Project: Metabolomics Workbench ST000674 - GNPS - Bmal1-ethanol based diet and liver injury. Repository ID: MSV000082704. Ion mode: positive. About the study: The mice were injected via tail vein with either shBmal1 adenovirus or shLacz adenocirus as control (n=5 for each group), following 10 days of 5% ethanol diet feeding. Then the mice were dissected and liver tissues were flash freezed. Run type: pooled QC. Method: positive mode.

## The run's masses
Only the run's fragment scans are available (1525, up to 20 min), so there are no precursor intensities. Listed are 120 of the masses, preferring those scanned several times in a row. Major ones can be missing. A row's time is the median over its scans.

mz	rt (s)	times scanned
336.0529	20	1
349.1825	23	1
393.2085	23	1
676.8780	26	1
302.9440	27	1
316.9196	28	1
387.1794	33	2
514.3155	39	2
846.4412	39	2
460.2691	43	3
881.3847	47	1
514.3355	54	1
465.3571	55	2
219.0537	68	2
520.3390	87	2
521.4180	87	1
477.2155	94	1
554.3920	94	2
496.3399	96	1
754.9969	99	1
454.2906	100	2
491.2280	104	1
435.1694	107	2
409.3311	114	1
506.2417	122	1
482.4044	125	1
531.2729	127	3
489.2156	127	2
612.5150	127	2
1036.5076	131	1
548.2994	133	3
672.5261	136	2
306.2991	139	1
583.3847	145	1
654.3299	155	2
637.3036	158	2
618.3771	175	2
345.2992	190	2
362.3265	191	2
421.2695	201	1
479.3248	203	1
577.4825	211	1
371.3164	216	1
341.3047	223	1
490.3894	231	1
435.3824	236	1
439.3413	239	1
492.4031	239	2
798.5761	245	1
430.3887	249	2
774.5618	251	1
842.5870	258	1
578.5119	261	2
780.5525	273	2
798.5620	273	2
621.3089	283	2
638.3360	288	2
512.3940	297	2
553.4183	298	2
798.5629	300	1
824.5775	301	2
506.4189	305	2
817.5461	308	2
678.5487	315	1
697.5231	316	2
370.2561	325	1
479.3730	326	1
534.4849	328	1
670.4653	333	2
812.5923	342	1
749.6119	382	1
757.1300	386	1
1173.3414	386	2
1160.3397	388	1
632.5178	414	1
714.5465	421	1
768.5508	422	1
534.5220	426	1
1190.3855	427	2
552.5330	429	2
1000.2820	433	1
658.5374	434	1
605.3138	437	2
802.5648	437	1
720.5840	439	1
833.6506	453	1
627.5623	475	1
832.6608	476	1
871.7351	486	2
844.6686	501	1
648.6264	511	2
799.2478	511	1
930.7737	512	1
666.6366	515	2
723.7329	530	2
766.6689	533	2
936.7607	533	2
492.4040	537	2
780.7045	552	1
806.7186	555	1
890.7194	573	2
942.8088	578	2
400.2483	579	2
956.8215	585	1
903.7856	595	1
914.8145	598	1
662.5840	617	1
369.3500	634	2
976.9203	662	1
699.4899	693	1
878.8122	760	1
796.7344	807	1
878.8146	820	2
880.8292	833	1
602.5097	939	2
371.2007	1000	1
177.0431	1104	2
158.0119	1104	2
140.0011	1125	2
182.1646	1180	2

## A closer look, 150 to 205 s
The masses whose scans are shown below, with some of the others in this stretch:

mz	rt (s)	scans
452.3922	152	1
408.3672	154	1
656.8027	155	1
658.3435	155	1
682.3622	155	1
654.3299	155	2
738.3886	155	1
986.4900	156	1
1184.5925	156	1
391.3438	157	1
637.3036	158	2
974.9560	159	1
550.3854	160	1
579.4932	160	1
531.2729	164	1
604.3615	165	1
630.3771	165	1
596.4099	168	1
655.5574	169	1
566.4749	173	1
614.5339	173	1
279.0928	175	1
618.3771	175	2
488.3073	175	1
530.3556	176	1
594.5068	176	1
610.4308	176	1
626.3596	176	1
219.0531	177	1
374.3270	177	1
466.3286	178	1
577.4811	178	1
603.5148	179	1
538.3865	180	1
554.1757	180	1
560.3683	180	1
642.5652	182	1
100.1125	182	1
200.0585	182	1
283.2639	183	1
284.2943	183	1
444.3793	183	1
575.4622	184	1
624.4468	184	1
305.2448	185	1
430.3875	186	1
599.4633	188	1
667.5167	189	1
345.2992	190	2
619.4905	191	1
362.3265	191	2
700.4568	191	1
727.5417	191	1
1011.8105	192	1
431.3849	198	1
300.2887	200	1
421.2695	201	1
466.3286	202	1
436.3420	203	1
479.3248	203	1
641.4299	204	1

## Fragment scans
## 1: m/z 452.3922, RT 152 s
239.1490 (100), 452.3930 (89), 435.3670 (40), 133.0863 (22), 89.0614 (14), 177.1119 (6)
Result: Ion C24H54NO6+, likely [M+NH4]+ of C24H50O6; structure open. Confidence 0.98.
Peaks:
239.1490 C10H23O6+
435.3670 C24H51O6+
452.3930 precursor
Structure candidates for C24H50O6 [M+NH4]+, most likely first:
CCCCCCCCCCCCCCOCCOCCOCCOCCOCCO, p=43%
CCCCCCCCCCCCC(C)OCCOCCOCCOCCOCCO (in silico), p=5%
none of these, p=52%

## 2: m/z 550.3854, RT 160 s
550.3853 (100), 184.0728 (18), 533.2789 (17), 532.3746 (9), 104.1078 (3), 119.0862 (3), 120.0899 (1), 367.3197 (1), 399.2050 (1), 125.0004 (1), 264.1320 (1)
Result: [M+H]+ of LPC 20:1, C28H56NO7P (rule-based lipid annotation).
Peaks:
104.1078 C5H14NO+
119.0862 C9H11+
125.0004 C2H6O4P+
184.0728 C5H15NO4P+
367.3197 C23H43O3+
532.3746 C28H55NO6P+
550.3853 precursor

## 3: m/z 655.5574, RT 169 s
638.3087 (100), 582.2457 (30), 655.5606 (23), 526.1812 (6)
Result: Ion formula probably C38H75N2O6+. Another ion of the same compound would help confirm this. Some main peaks are unassigned, so the spectrum may be mixed.

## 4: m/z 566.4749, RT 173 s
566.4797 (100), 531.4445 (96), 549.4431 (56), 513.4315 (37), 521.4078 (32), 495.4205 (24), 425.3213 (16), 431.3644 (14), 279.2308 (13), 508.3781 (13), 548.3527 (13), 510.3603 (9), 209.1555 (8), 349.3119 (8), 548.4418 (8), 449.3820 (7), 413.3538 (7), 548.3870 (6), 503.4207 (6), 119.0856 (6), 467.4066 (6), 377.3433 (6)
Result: Ion formula probably C34H64NO5+. Confidence 0.63.
Peaks:
119.0856 C9H11+
279.2308 C18H31O2+
349.3119 C23H41O2+
377.3433 C25H45O2+
495.4205 C34H55O2+
513.4315 C34H57O3+
531.4445 C34H59O4+
566.4797 precursor

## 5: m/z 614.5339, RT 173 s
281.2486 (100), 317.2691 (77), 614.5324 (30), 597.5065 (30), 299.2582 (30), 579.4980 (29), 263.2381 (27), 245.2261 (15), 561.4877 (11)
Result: Ion C36H72NO6+, likely [M+NH4]+ of C36H68O6; structure open. Confidence 0.91.
Peaks:
245.2261 C18H29+
263.2381 C18H31O+
281.2486 C18H33O2+
299.2582 C18H35O3+
317.2691 C18H37O4+
561.4877 C36H65O4+
579.4980 C36H67O5+
597.5065 C36H69O6+
614.5324 precursor

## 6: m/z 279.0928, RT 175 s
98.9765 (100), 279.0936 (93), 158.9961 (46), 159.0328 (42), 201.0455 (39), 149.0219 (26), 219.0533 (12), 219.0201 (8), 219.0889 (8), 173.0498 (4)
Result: Composition C18H16OP+; not identified further. Some main peaks are unassigned, so the spectrum may be mixed.

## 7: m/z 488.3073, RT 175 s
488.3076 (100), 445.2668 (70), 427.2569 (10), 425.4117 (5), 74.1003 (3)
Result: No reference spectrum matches. Formula candidates: C21H46NO11+ 0.15; C23H48NNaO6P+ 0.11.

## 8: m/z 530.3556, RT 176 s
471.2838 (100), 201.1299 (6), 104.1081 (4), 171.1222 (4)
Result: Composition C26H54NNaO6P+; not identified further. Confidence 0.95. Class: Glycerophospholipids.
Peaks:
104.1081 C5H14NO+
471.2838 C23H45NaO6P+
Structure candidates for C26H54NO6P [M+Na]+, most likely first:
CCCCCCCCCCCCCCCCCC1OCC(COP(=O)([O-])OCC[N+](C)(C)C)O1, p=22%
none of these, p=78%

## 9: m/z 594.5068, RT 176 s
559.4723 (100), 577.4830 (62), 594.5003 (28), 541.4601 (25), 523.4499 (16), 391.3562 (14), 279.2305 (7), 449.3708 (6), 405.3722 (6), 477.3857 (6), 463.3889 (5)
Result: Ion C36H68NO5+, likely [M+NH4]+ of C36H64O5; structure open. Confidence 0.85.
Peaks:
279.2305 C18H31O2+
391.3562 C26H47O2+
405.3722 C27H49O2+
523.4499 C36H59O2+
541.4601 C36H61O3+
559.4723 C36H63O4+
577.4830 C36H65O5+

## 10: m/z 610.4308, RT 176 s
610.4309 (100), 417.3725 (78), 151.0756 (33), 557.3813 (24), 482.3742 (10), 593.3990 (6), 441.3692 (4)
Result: Ion C34H60NO8+, likely [M+NH4]+ of C34H56O8; structure open. Confidence 1.00.
Peaks:
151.0756 C9H11O2+
417.3725 C28H49O2+
482.3742 C32H50O3+•
557.3813 C34H53O6+
610.4309 precursor
Structure candidates for C34H56O8 [M+NH4]+, most likely first:
Cc1c(OC2OC(C(=O)O)C(O)C(O)C2O)cc2c(c1C)OC(C)(CCCC(C)CCCC(C)CCCC(C)C)CC2 (in silico), p=19%
none of these, p=81%

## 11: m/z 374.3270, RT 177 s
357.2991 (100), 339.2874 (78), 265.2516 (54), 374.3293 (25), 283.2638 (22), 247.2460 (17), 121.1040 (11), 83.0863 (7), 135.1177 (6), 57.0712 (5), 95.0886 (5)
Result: Probably MG 18:1, C21H40O4, as [M+NH4]+. Confidence 0.89.
Peaks:
83.0863 C6H11+
135.1177 C10H15+
265.2516 C18H33O+
283.2638 C18H35O2+
339.2874 C21H39O3+
357.2991 C21H41O4+
374.3293 precursor

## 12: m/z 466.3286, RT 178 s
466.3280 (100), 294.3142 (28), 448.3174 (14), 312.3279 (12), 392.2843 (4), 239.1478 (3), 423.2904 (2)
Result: Ion C23H49NO6P+, likely [M+H]+ of C23H48NO6P; structure open. Confidence 0.96.
Peaks:
294.3142 C20H40N+
312.3279 C20H42NO+
423.2904 C21H44O6P+
448.3174 C23H47NO5P+
466.3280 precursor

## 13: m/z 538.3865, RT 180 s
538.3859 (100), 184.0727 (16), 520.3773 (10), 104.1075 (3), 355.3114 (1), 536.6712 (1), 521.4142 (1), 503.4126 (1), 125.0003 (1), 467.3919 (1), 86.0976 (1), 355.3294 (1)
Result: Fragments are those of a lysophosphatidylcholine. Mass fits LPC 19:0, C27H56NO7P, as [M+H]+.
Peaks:
86.0976 C5H12N+
104.1075 C5H14NO+
125.0003 C2H6O4P+
184.0727 C5H15NO4P+
520.3773 C27H55NO6P+
538.3859 precursor

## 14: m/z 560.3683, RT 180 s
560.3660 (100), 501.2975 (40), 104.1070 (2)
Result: Appears at about the same time as scan 13, and together they fit one molecule, C27H56NO7P, as [M+H]+ there and [M+Na]+ here. So this ion is probably C27H56NNaO7P+.
Peaks:
104.1070 C5H14NO+
501.2975 C24H47NaO7P+
560.3660 precursor

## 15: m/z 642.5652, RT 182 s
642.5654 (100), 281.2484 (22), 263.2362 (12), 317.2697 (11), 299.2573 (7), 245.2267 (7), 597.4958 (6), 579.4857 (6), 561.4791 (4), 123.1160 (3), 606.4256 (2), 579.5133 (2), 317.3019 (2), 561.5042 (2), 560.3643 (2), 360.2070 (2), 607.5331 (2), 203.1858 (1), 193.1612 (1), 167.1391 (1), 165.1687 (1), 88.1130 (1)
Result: Ion formula probably C38H76NO6+. Confidence 0.62.
Peaks:
123.1160 C9H15+
245.2267 C18H29+
263.2362 C18H31O+
281.2484 C18H33O2+
299.2573 C18H35O3+
317.2697 C18H37O4+
607.5331 C38H71O5+
642.5654 precursor
Structure candidates for C38H72O6 [M+NH4]+, most likely first:
4,7-di(decanoyloxy)octyl decanoate, CCCCCCCCCC(=O)OCCCC(CCC(C)OC(=O)CCCCCCCCC)OC(=O)CCCCCCCCC, p=7%
octyl 9,10-di(hexanoyloxy)octadecanoate, CCCCCCCCOC(=O)CCCCCCCC(OC(=O)CCCCC)C(CCCCCCCC)OC(=O)CCCCC, p=4%
none of these, p=89%

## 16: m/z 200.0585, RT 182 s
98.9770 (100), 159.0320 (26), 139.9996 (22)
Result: Probably not a sample metabolite as such: calcium adduct ion, CaC7H14NO3+. Confidence 0.58.

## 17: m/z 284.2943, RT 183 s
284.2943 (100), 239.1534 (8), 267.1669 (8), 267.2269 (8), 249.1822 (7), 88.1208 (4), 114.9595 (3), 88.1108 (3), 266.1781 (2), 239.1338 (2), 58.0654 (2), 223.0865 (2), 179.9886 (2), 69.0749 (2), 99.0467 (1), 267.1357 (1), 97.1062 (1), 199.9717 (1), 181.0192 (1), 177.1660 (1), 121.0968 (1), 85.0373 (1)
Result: Ion formula probably C18H38NO+.

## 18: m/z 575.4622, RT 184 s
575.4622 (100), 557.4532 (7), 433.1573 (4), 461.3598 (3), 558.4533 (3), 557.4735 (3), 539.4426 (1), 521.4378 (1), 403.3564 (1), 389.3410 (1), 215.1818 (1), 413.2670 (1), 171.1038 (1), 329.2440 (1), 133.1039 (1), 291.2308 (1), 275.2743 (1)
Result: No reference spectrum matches. Formula: undetermined. Mass differences fit H2O to 557.4532, 2 H2O to 539.4426.

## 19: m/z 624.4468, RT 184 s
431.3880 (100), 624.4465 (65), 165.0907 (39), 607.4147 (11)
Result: Ion C35H62NO8+, likely [M+NH4]+ of C35H58O8; structure open. Confidence 1.00.
Peaks:
165.0907 C10H13O2+
431.3880 C29H51O2+
624.4465 precursor
Structure candidates for C35H58O8 [M+NH4]+, most likely first:
Cc1c(C)c2c(c(C)c1OC1OC(C(=O)O)C(O)C(O)C1O)CCC(C)(CCCC(C)CCCC(C)CCCC(C)C)O2 (in silico), p=23%
none of these, p=77%

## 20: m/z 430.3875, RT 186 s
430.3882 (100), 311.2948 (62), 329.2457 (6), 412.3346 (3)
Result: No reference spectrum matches. Formula candidates: C25H52NO4+ 0.08.

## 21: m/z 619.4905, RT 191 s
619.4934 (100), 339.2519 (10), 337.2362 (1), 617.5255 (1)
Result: Ion C36H68NaO6+, likely [M+Na]+ of C36H68O6; structure open. Another ion of the same compound would help confirm this. Confidence 0.73.

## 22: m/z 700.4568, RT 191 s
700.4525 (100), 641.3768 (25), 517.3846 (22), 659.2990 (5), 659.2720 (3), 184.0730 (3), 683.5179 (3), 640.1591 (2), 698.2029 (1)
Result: Probably PC 27:1;O, C35H68NO9P, as [M+Na]+. Confidence 0.83.
Peaks:
641.3768 C32H59NaO9P+
700.4525 precursor

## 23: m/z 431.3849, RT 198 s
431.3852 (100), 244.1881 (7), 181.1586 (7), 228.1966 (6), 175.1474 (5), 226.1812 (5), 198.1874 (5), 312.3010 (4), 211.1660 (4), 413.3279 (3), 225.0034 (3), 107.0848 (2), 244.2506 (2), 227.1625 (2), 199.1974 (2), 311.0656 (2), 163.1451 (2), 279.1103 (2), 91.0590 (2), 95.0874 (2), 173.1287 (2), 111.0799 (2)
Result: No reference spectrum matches. Formula: undetermined.

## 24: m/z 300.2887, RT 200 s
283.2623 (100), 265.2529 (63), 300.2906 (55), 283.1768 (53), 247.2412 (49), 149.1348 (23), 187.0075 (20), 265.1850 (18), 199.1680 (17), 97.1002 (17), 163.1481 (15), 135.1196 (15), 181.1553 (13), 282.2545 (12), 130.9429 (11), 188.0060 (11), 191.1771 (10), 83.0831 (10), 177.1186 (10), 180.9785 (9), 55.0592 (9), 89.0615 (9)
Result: Ion formula probably C18H38NO2+. Another ion of the same compound would help confirm this. Confidence 0.67.
Peaks:
97.1002 C7H13+
163.1481 C12H19+
247.2412 C18H31+
265.2529 C18H33O+
283.2623 C18H35O2+
300.2906 precursor

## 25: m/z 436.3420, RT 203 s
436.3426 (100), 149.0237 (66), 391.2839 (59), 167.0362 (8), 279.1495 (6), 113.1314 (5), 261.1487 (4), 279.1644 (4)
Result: Ion C26H46NO4+, likely [M+NH4]+ of C26H42O4; structure open. Confidence 0.94.
Peaks:
149.0237 C8H5O3+
391.2839 C24H39O4+
436.3426 precursor

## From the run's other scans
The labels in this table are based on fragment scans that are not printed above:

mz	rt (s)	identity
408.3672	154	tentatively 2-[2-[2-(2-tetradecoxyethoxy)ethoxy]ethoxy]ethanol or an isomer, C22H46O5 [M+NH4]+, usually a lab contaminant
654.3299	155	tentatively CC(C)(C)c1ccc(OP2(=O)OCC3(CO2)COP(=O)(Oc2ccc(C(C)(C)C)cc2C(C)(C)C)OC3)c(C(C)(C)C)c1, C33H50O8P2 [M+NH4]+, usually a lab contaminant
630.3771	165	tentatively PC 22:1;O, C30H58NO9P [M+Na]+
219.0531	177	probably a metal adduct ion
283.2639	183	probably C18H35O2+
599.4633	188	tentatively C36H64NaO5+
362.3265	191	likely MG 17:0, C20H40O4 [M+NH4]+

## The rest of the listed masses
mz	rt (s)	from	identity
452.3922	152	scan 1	probably C24H50O6 [M+NH4]+, in a PEG-type series, so probably a contaminant
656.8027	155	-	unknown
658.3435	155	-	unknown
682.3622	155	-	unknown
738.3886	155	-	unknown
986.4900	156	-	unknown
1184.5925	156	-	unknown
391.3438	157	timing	probably [M+H]+ of the molecule that gives 408.3672 (C22H46O5), usually a lab contaminant
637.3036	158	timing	probably [M+H]+ of the molecule that gives 654.3299 (C33H50O8P2), usually a lab contaminant
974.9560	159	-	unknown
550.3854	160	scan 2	LPC 20:1, C28H56NO7P [M+H]+
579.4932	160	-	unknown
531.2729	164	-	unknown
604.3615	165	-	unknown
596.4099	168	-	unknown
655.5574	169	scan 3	tentatively C38H75N2O6+ (the spectrum may be mixed)
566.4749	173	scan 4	tentatively C34H64NO5+
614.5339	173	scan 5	probably C36H68O6 [M+NH4]+
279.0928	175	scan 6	probably C18H16OP+ (the spectrum may be mixed)
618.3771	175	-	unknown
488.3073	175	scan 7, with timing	probably [M+Na]+ of the molecule that gives 466.3286 (C23H48NO6P)
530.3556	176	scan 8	C26H54NNaO6P+
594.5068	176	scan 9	probably C36H64O5 [M+NH4]+
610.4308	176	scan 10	probably C34H56O8 [M+NH4]+
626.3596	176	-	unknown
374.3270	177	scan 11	likely MG 18:1, C21H40O4 [M+NH4]+
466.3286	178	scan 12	probably C23H48NO6P [M+H]+
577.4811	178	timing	probably [M+H]+ of the molecule that gives 594.5068 (C36H64O5)
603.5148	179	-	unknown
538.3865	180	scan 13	LPC 19:0, C27H56NO7P [M+H]+
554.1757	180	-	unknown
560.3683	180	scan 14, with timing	probably [M+Na]+ of the molecule that gives 538.3865 (LPC 19:0)
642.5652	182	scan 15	tentatively C38H76NO6+
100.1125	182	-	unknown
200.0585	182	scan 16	probably a calcium adduct ion
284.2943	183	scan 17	tentatively C18H38NO+
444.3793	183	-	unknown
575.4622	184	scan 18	unknown
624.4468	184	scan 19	probably C35H58O8 [M+NH4]+
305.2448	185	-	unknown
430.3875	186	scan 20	unknown
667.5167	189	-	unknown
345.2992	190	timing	probably [M+H]+ of the molecule that gives 362.3265 (likely MG 17:0)
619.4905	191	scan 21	probably C36H68O6 [M+Na]+
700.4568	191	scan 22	likely PC 27:1;O, C35H68NO9P [M+Na]+
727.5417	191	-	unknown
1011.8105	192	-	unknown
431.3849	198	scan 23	unknown
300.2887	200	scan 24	tentatively C18H38NO2+
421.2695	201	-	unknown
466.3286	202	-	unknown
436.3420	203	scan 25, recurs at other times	probably C26H42O4 [M+NH4]+ (perhaps background, or a peak's tail)
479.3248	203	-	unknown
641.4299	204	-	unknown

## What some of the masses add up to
- At 154 s, 2 masses probably come from one molecule, tentatively 2-[2-[2-(2-tetradecoxyethoxy)ethoxy]ethoxy]ethanol or an isomer (C22H46O5), usually a lab contaminant: 408.3672 [M+NH4]+ and 391.3438 [M+H]+.
- At 155 s, 2 masses probably come from one molecule, tentatively CC(C)(C)c1ccc(OP2(=O)OCC3(CO2)COP(=O)(Oc2ccc(C(C)(C)C)cc2C(C)(C)C)OC3)c(C(C)(C)C)c1 (C33H50O8P2), usually a lab contaminant: 654.3299 [M+NH4]+ and 637.3036 [M+H]+.
- At 176 s, 2 masses probably come from one molecule, C36H64O5: 594.5068 [M+NH4]+ and 577.4811 [M+H]+.
- At 178 s, 2 masses probably come from one molecule, C23H48NO6P: 466.3286 [M+H]+ and 488.3073 [M+Na]+.
- At 180 s, 2 masses probably come from one molecule, LPC 19:0 (C27H56NO7P): 538.3865 [M+H]+ and 560.3683 [M+Na]+.
- At 191 s, 2 masses probably come from one molecule, likely MG 17:0 (C20H40O4): 362.3265 [M+NH4]+ and 345.2992 [M+H]+.